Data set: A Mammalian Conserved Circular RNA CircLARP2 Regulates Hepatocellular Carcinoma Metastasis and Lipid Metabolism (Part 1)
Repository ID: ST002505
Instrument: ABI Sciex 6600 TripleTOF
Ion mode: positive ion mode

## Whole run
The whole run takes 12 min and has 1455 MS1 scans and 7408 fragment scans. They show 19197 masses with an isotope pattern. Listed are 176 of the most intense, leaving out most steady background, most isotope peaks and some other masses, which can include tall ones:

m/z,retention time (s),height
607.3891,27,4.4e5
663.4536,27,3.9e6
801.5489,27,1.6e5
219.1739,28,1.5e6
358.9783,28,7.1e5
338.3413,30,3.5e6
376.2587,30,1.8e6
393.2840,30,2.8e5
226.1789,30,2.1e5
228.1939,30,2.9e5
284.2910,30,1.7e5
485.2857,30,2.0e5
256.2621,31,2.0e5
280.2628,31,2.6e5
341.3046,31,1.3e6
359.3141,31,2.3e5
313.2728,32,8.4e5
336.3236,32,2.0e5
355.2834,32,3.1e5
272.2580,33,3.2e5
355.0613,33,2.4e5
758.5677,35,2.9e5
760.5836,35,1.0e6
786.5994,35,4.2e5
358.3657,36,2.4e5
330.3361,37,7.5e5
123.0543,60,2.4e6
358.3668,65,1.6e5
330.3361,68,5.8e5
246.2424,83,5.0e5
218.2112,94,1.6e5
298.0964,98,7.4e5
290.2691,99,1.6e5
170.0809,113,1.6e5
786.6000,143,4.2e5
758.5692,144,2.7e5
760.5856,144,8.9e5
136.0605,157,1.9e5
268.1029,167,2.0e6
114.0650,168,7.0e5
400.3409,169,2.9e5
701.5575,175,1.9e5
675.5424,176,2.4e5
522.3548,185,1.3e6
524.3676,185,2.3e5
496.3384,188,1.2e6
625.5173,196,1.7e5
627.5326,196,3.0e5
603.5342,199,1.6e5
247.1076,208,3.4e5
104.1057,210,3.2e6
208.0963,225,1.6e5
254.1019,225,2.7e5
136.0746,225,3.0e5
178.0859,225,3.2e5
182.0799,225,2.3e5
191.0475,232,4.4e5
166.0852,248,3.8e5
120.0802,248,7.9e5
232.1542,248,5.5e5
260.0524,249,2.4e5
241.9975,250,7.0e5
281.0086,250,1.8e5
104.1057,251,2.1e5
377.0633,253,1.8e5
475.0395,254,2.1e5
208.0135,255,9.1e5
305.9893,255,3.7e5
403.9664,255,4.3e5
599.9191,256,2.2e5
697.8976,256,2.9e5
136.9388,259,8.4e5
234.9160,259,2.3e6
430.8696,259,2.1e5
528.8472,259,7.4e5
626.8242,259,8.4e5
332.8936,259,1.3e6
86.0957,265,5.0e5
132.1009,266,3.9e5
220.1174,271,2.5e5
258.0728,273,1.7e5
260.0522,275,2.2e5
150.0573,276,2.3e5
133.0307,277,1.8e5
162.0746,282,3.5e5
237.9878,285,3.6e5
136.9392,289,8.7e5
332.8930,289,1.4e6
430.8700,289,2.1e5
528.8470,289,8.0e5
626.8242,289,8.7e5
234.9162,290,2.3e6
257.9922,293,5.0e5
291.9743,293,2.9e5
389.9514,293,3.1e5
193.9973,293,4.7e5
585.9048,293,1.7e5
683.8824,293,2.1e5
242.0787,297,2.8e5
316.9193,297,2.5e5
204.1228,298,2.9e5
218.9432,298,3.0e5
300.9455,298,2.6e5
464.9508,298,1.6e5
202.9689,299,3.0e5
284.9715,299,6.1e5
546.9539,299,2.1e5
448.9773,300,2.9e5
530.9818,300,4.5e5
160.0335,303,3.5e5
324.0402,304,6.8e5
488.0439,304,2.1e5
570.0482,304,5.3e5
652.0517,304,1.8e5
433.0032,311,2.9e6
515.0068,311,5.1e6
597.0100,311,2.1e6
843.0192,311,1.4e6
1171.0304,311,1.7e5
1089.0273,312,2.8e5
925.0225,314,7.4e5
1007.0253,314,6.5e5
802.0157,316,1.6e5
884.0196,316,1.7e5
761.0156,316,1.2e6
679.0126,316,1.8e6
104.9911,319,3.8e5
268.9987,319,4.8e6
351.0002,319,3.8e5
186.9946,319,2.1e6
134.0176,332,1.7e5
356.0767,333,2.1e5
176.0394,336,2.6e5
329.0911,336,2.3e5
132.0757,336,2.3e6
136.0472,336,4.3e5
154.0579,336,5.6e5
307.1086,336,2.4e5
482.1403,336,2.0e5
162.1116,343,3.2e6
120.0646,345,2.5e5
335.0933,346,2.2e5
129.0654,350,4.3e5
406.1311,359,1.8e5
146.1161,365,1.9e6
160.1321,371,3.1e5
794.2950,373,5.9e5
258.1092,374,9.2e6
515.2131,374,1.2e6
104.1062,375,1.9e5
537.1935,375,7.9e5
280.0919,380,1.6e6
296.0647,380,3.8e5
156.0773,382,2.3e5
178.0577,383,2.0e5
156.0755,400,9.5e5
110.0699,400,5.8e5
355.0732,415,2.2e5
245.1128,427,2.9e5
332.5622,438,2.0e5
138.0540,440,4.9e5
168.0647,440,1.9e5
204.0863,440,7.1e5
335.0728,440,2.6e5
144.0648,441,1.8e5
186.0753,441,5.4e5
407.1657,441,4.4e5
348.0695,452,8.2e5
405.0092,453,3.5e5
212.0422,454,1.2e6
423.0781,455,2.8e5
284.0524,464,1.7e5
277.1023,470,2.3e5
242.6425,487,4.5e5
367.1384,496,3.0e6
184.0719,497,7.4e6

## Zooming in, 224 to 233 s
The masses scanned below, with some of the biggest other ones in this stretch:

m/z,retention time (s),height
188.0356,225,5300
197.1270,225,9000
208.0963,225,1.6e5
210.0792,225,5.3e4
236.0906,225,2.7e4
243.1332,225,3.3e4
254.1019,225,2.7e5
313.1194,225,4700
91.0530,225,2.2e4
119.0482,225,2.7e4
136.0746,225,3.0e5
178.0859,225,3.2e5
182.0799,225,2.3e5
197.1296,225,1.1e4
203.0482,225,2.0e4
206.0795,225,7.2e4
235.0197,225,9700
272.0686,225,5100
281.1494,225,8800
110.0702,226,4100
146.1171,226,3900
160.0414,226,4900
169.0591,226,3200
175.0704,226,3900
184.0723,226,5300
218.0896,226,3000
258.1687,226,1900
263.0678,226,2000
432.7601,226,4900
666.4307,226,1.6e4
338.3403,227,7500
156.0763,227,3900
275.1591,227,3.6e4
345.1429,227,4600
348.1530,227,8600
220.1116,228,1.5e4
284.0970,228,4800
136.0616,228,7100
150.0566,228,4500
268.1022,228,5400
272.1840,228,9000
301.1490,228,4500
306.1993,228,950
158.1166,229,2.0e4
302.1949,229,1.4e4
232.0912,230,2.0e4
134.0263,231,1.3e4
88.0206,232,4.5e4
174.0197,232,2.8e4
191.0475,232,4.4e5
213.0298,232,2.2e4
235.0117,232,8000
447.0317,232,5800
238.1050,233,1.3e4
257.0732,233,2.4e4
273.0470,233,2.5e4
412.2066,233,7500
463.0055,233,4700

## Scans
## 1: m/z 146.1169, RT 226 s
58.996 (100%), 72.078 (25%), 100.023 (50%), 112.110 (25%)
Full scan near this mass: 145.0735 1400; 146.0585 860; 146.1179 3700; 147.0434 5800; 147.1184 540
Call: Tentative composition C7H16NO2+. Some main peaks are unassigned, so the spectrum may be mixed.

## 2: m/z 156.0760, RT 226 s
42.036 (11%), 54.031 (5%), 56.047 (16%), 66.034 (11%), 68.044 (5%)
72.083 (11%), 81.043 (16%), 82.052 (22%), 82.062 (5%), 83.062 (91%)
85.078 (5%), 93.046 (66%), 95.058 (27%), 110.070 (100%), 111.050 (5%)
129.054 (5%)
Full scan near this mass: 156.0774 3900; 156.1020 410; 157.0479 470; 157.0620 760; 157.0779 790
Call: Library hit: histidine; C6H9N3O2; [M+H]+; NC(Cc1cnc[nH]1)C(=O)O.
Peak assignments:
m/z 110.070 C5H8N3+ histidine immonium
m/z 66.034 C4H4N+ loss of C2H6N2O2

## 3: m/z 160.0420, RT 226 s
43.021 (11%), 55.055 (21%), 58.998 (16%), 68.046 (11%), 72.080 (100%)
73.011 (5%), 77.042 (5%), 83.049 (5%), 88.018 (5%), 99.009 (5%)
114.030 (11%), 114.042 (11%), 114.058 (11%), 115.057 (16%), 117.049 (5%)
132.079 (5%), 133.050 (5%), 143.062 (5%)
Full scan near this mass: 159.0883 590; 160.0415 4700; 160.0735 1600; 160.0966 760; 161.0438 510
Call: Ion formula C6H10NO2S+; adduct and structure open. Another ion of the same compound would help confirm this. Estimated probability 0.94.
Peak assignments:
m/z 83.049 C5H7O+ loss of CH3NOS
m/z 77.042 C3H9S+ loss of C3HNO2
m/z 73.011 C3H5S+ loss of C3H5NO2
m/z 72.080 C4H10N+ loss of C2O2S
m/z 55.055 C4H7+

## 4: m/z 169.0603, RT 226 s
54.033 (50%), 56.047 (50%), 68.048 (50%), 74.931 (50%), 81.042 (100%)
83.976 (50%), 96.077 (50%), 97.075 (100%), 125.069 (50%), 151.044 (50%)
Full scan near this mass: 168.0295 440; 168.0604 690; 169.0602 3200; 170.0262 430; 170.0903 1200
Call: Ion formula C7H9N2O3+; adduct and structure open. This scan alone may not settle the call.

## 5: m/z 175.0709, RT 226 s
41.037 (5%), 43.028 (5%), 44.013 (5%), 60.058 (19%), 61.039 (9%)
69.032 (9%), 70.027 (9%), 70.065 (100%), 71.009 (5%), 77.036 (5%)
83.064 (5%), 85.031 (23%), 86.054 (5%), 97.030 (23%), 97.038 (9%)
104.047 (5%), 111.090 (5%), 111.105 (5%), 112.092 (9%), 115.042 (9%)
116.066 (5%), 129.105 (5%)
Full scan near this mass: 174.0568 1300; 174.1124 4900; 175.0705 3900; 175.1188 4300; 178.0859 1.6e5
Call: Tentative composition C6H11N2O4+. This spectrum alone may not be enough to confirm it. Estimated probability 0.83. The spectrum may be mixed.
Structure candidates, most likely first:
[(3R,4S,5R)-3,4-dihydroxy-5-(hydroxymethyl)oxolan-2-yl]urea, NC(=O)NC1OC(CO)C(O)C1O as [M+H-H2O]+ 13%
NC1=NC2OC(CO)C(O)C2O1 as [M+H]+ 12%
NC1=NC2OCC(O)(CO)C2O1 as [M+H]+ 5%
NC1=NC2OCC(O)C(O)C2O1 as [M+H]+ 3%
not listed 67%
Peak assignments:
m/z 97.038 C4H5N2O+ loss of C2H6O3
m/z 70.065 C4H8N+
m/z 69.032 C4H5O+
m/z 44.013 CH2NO+
m/z 41.037 C3H5+

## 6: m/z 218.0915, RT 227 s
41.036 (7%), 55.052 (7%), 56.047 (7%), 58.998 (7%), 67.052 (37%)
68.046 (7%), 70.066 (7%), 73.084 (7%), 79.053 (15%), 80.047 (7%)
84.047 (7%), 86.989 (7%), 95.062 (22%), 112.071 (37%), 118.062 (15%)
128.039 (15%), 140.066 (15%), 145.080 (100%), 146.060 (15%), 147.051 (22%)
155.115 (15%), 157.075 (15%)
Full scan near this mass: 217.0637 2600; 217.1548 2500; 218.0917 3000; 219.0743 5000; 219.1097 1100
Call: Tentative composition C11H12N3O2+. This spectrum alone may not be enough to confirm it. Some main peaks are unassigned, so the spectrum may be mixed.

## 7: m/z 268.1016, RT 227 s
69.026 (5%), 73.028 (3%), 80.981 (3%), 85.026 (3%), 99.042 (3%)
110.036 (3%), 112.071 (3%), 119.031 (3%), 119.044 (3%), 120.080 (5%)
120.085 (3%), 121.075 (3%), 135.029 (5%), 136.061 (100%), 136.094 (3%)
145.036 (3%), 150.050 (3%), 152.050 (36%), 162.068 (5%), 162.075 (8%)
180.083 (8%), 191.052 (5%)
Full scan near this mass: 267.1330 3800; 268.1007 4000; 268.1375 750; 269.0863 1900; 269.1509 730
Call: Likely Adenosine, Nc1ncnc2c1ncn2C1OC(CO)C(O)C1O (C10H13N5O4, [M+H]+). This scan alone may not settle the call. Estimated probability 0.78.
Structure candidates for C10H13N5O4 [M+H]+, most likely first:
Adenosine, Nc1ncnc2c1ncn2C1OC(CO)C(O)C1O 78%
not listed 22%
Peak assignments:
m/z 162.075 C6H12NO4+
m/z 136.061 C5H6N5+ protonated adenine
m/z 135.029 C5H3N4O+
m/z 120.080 C8H10N+

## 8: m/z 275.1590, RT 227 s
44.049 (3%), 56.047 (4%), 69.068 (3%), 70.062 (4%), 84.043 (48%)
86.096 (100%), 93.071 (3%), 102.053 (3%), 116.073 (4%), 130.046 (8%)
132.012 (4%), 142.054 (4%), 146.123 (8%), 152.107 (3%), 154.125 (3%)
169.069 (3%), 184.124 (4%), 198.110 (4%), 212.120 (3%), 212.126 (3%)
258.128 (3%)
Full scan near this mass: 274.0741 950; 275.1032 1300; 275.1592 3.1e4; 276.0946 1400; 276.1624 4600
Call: C12H23N2O5+; most likely C12H22N2O5 as [M+H]+. No structure assigned. Estimated probability 0.87.
Peak assignments:
m/z 86.096 C5H12N+
m/z 84.043 C4H6NO+

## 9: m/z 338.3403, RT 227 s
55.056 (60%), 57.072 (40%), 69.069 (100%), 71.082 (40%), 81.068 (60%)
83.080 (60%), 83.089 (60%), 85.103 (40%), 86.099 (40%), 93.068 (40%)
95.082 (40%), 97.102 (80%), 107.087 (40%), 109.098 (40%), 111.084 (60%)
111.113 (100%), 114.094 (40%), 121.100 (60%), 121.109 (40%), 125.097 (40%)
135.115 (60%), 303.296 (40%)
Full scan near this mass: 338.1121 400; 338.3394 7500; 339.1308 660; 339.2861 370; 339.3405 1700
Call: Tentative composition C22H44NO+. This scan alone may not settle the call. Some main peaks are unassigned, so the spectrum may be mixed.

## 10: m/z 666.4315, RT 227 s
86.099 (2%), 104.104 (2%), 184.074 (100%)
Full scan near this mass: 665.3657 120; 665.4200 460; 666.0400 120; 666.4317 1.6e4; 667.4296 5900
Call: Ion formula C33H65NO10P+; adduct and structure open. Estimated probability 0.95. Class: Glycerophospholipids.

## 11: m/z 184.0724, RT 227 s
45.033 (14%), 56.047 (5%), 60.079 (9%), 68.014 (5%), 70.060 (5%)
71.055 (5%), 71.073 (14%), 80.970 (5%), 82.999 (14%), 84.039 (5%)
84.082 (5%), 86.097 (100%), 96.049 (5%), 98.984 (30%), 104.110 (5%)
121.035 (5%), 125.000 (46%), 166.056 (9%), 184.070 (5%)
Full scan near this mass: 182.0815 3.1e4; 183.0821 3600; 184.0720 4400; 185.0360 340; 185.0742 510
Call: Ion formula C5H15NO4P+; adduct and structure open. May be an in-source fragment. Estimated probability 1.00.
Peak assignments:
m/z 125.000 C2H6O4P+ loss of C3H9N
m/z 98.984 H4O4P+ loss of C5H11N
m/z 86.097 C5H12N+ loss of H3PO4
m/z 84.082 C5H10N+
m/z 68.014 C3H2NO+
m/z 45.033 C2H5O+

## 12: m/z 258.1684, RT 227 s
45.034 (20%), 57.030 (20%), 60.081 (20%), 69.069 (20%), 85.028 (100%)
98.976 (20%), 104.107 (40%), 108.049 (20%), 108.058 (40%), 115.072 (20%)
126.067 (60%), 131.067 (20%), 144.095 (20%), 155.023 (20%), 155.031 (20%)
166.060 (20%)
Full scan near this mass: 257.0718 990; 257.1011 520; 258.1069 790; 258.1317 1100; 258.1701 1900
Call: Tentative composition C13H24NO4+. Estimated probability 0.65. The spectrum may be mixed.
Peak assignments:
m/z 104.107 C5H14NO+
m/z 85.028 C4H5O2+
m/z 69.069 C5H9+
m/z 60.081 C3H10N+
m/z 45.034 C2H5O+

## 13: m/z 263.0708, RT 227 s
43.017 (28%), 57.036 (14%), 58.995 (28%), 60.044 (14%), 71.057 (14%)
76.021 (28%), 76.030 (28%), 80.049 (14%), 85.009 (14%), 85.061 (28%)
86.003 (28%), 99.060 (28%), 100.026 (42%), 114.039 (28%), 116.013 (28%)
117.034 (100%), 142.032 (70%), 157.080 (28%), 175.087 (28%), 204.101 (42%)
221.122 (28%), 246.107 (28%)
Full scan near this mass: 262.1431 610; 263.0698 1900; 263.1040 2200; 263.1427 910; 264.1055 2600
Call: Small ions: 80.049 C5H6N+, 60.044 C2H6NO+, 43.017 C2H3O+. Formula: undetermined. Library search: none. The spectrum may be mixed.

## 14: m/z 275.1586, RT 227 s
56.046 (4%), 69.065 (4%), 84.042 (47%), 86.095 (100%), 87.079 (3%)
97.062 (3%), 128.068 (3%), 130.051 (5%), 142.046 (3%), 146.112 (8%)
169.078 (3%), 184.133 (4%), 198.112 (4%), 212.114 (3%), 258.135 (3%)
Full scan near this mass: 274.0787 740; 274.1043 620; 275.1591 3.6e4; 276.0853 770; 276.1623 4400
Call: C12H23N2O5+; most likely C12H22N2O5 as [M+H]+. No structure assigned. Some main peaks are unassigned, so the spectrum may be mixed.

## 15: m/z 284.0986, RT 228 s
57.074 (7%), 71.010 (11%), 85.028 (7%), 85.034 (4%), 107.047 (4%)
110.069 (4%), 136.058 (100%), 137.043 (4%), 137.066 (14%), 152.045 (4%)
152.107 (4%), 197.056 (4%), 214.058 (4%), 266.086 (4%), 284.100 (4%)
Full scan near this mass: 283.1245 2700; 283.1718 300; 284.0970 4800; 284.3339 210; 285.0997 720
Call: C10H14N5O5+; most likely C10H13N5O5 as [M+H]+. No structure assigned. Estimated probability 0.94.
Peak assignments:
m/z 284.100 C10H14N5O5+ precursor
m/z 85.028 C4H5O2+

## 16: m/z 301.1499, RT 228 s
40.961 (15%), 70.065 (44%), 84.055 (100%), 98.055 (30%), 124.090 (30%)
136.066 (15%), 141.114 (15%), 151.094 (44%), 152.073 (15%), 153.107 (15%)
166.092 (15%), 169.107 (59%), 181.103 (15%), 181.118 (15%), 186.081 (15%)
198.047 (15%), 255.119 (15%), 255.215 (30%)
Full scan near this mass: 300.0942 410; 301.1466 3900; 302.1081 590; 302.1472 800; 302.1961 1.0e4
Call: Neutral losses: C5H8O4 to 169.107. Small ions: 70.065 C4H8N+. Often a marker: 70.065 (proline immonium); isomers are possible. Formula: undetermined. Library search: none.

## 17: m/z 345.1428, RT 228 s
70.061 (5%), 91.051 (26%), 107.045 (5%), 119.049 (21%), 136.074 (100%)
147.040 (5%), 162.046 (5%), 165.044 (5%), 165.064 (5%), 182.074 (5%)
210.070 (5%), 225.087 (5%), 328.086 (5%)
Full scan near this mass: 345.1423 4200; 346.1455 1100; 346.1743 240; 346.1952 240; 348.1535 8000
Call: [M+H]+ of Tyr-Tyr (C18H20N2O5); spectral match. NC(Cc1ccc(O)cc1)C(=O)NC(Cc1ccc(O)cc1)C(=O)O.
Peak assignments:
m/z 147.040 C4H7N2O4+
m/z 136.074 C8H10NO+ tyrosine immonium
m/z 119.049 C8H7O+
m/z 107.045 C2H7N2O3+
m/z 91.051 C2H7N2O2+

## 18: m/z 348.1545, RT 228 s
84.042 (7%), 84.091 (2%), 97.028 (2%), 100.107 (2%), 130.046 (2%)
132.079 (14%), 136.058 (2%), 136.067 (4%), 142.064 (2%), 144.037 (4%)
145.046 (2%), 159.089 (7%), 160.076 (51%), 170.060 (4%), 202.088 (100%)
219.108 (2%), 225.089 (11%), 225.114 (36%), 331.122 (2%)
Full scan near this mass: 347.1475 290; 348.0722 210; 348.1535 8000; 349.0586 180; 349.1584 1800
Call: C17H22N3O5+; most likely C17H21N3O5 as [M+H]+. No structure assigned. This scan alone may not settle the call. Estimated probability 0.91.
Peak assignments:
m/z 170.060 C11H8NO+
m/z 160.076 C10H10NO+
m/z 132.079 C9H10N+

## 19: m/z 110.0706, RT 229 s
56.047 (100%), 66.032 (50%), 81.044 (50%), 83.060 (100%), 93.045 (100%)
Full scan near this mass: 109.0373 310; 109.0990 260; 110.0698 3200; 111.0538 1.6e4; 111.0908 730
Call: C5H8N3+; most likely C5H7N3 as [M+H]+. No structure assigned. Estimated probability 0.88.
Peak assignments:
m/z 93.045 C5H5N2+ loss of NH3
m/z 83.060 C4H7N2+ loss of HCN
m/z 81.044 C4H5N2+ loss of CH3N

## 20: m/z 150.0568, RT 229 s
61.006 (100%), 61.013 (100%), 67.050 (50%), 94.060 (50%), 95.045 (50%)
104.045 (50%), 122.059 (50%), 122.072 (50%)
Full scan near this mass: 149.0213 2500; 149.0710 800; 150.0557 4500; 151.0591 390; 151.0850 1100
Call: Tentative composition C5H12NO2S+. This scan alone may not settle the call. Some main peaks are unassigned, so the spectrum may be mixed.

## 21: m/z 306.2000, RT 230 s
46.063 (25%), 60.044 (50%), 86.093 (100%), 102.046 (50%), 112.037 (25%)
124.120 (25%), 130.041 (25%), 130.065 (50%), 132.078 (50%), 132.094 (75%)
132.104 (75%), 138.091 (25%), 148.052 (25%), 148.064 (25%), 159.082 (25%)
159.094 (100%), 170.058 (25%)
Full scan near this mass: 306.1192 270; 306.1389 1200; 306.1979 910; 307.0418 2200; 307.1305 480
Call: Small ions: 130.065 C9H8N+, 60.044 C2H6NO+. Often a marker: 130.065 (indole methylene); isomers are possible. Formula: undetermined. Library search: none. The spectrum may be mixed.

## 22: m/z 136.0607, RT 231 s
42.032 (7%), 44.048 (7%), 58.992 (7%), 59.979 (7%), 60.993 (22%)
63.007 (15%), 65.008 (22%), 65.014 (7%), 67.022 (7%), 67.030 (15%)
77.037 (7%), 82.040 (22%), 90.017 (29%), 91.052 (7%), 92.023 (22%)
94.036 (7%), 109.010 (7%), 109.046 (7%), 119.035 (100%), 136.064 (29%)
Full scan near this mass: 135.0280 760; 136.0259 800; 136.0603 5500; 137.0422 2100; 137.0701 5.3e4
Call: Appears at about the same time as scan 7, whose fragments include this mass, so it may be a piece broken off in the ion source. Without that clue: Neutral losses: NH3 to 119.035. Small ions: 42.032 C2H4N+. Formula: undetermined. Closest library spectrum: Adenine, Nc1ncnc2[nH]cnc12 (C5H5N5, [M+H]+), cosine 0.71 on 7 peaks; too weak to name it.

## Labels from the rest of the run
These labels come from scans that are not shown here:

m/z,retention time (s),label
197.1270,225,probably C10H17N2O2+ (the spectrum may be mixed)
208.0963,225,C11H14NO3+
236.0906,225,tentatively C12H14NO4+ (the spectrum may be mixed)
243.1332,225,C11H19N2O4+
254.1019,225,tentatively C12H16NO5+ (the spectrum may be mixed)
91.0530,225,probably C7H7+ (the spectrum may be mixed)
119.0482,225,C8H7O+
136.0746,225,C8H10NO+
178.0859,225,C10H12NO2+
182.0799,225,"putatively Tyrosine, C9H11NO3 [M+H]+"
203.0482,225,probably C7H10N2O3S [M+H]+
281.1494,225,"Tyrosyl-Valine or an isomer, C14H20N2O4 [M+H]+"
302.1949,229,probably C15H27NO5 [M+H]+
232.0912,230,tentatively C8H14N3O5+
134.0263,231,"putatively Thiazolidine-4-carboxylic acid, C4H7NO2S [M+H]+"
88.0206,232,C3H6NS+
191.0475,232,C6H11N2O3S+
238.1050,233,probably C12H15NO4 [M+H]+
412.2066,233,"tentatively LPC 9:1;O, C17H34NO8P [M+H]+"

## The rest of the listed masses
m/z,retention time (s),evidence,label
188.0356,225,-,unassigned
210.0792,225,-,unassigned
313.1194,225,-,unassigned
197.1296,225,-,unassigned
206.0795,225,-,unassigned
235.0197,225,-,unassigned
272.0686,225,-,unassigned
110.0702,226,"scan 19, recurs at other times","probably C5H7N3 [M+H]+ (perhaps background, or a peak's tail)"
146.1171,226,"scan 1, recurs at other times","tentatively C7H16NO2+ (the spectrum may be mixed) (perhaps background, or a peak's tail)"
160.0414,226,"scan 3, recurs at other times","probably C6H10NO2S+ (perhaps background, or a peak's tail)"
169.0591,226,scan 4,probably C7H9N2O3+
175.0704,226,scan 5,tentatively C6H11N2O4+ (the spectrum may be mixed)
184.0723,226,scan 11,C5H15NO4P+
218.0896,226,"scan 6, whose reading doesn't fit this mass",unassigned
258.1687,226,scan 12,tentatively C13H24NO4+ (the spectrum may be mixed)
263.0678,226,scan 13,unassigned
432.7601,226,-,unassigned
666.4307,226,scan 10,C33H65NO10P+
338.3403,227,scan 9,tentatively C22H44NO+ (the spectrum may be mixed)
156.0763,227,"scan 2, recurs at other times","putatively histidine, C6H9N3O2 [M+H]+ (perhaps background, or a peak's tail)"
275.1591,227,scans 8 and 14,probably C12H22N2O5 [M+H]+
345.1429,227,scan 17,"putatively Tyr-Tyr, C18H20N2O5 [M+H]+"
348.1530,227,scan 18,probably C17H21N3O5 [M+H]+
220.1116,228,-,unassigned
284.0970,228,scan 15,probably C10H13N5O5 [M+H]+
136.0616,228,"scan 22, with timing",probably an in-source fragment of the molecule that gives 268.1022 (likely Adenosine)
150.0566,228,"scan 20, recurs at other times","tentatively C5H12NO2S+ (the spectrum may be mixed) (perhaps background, or a peak's tail)"
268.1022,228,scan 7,"likely Adenosine, C10H13N5O4 [M+H]+"
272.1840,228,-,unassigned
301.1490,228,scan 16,unassigned
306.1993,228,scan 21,unassigned
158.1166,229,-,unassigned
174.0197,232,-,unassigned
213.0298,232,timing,probably [M+Na]+ of the molecule that gives 191.0475 (C6H10N2O3S)
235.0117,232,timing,probably [M+2Na-H]+ of the molecule that gives 191.0475 (C6H10N2O3S)
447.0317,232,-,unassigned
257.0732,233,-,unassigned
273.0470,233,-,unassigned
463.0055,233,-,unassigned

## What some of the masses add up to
- At 228 s, 2 masses probably come from one molecule, likely Adenosine (C10H13N5O4): 268.1022 [M+H]+ and 136.0616 fragment.
- At 232 s, 3 masses probably come from one molecule, C6H10N2O3S: 191.0475 [M+H]+, 213.0298 [M+Na]+ and 235.0117 [M+2Na-H]+.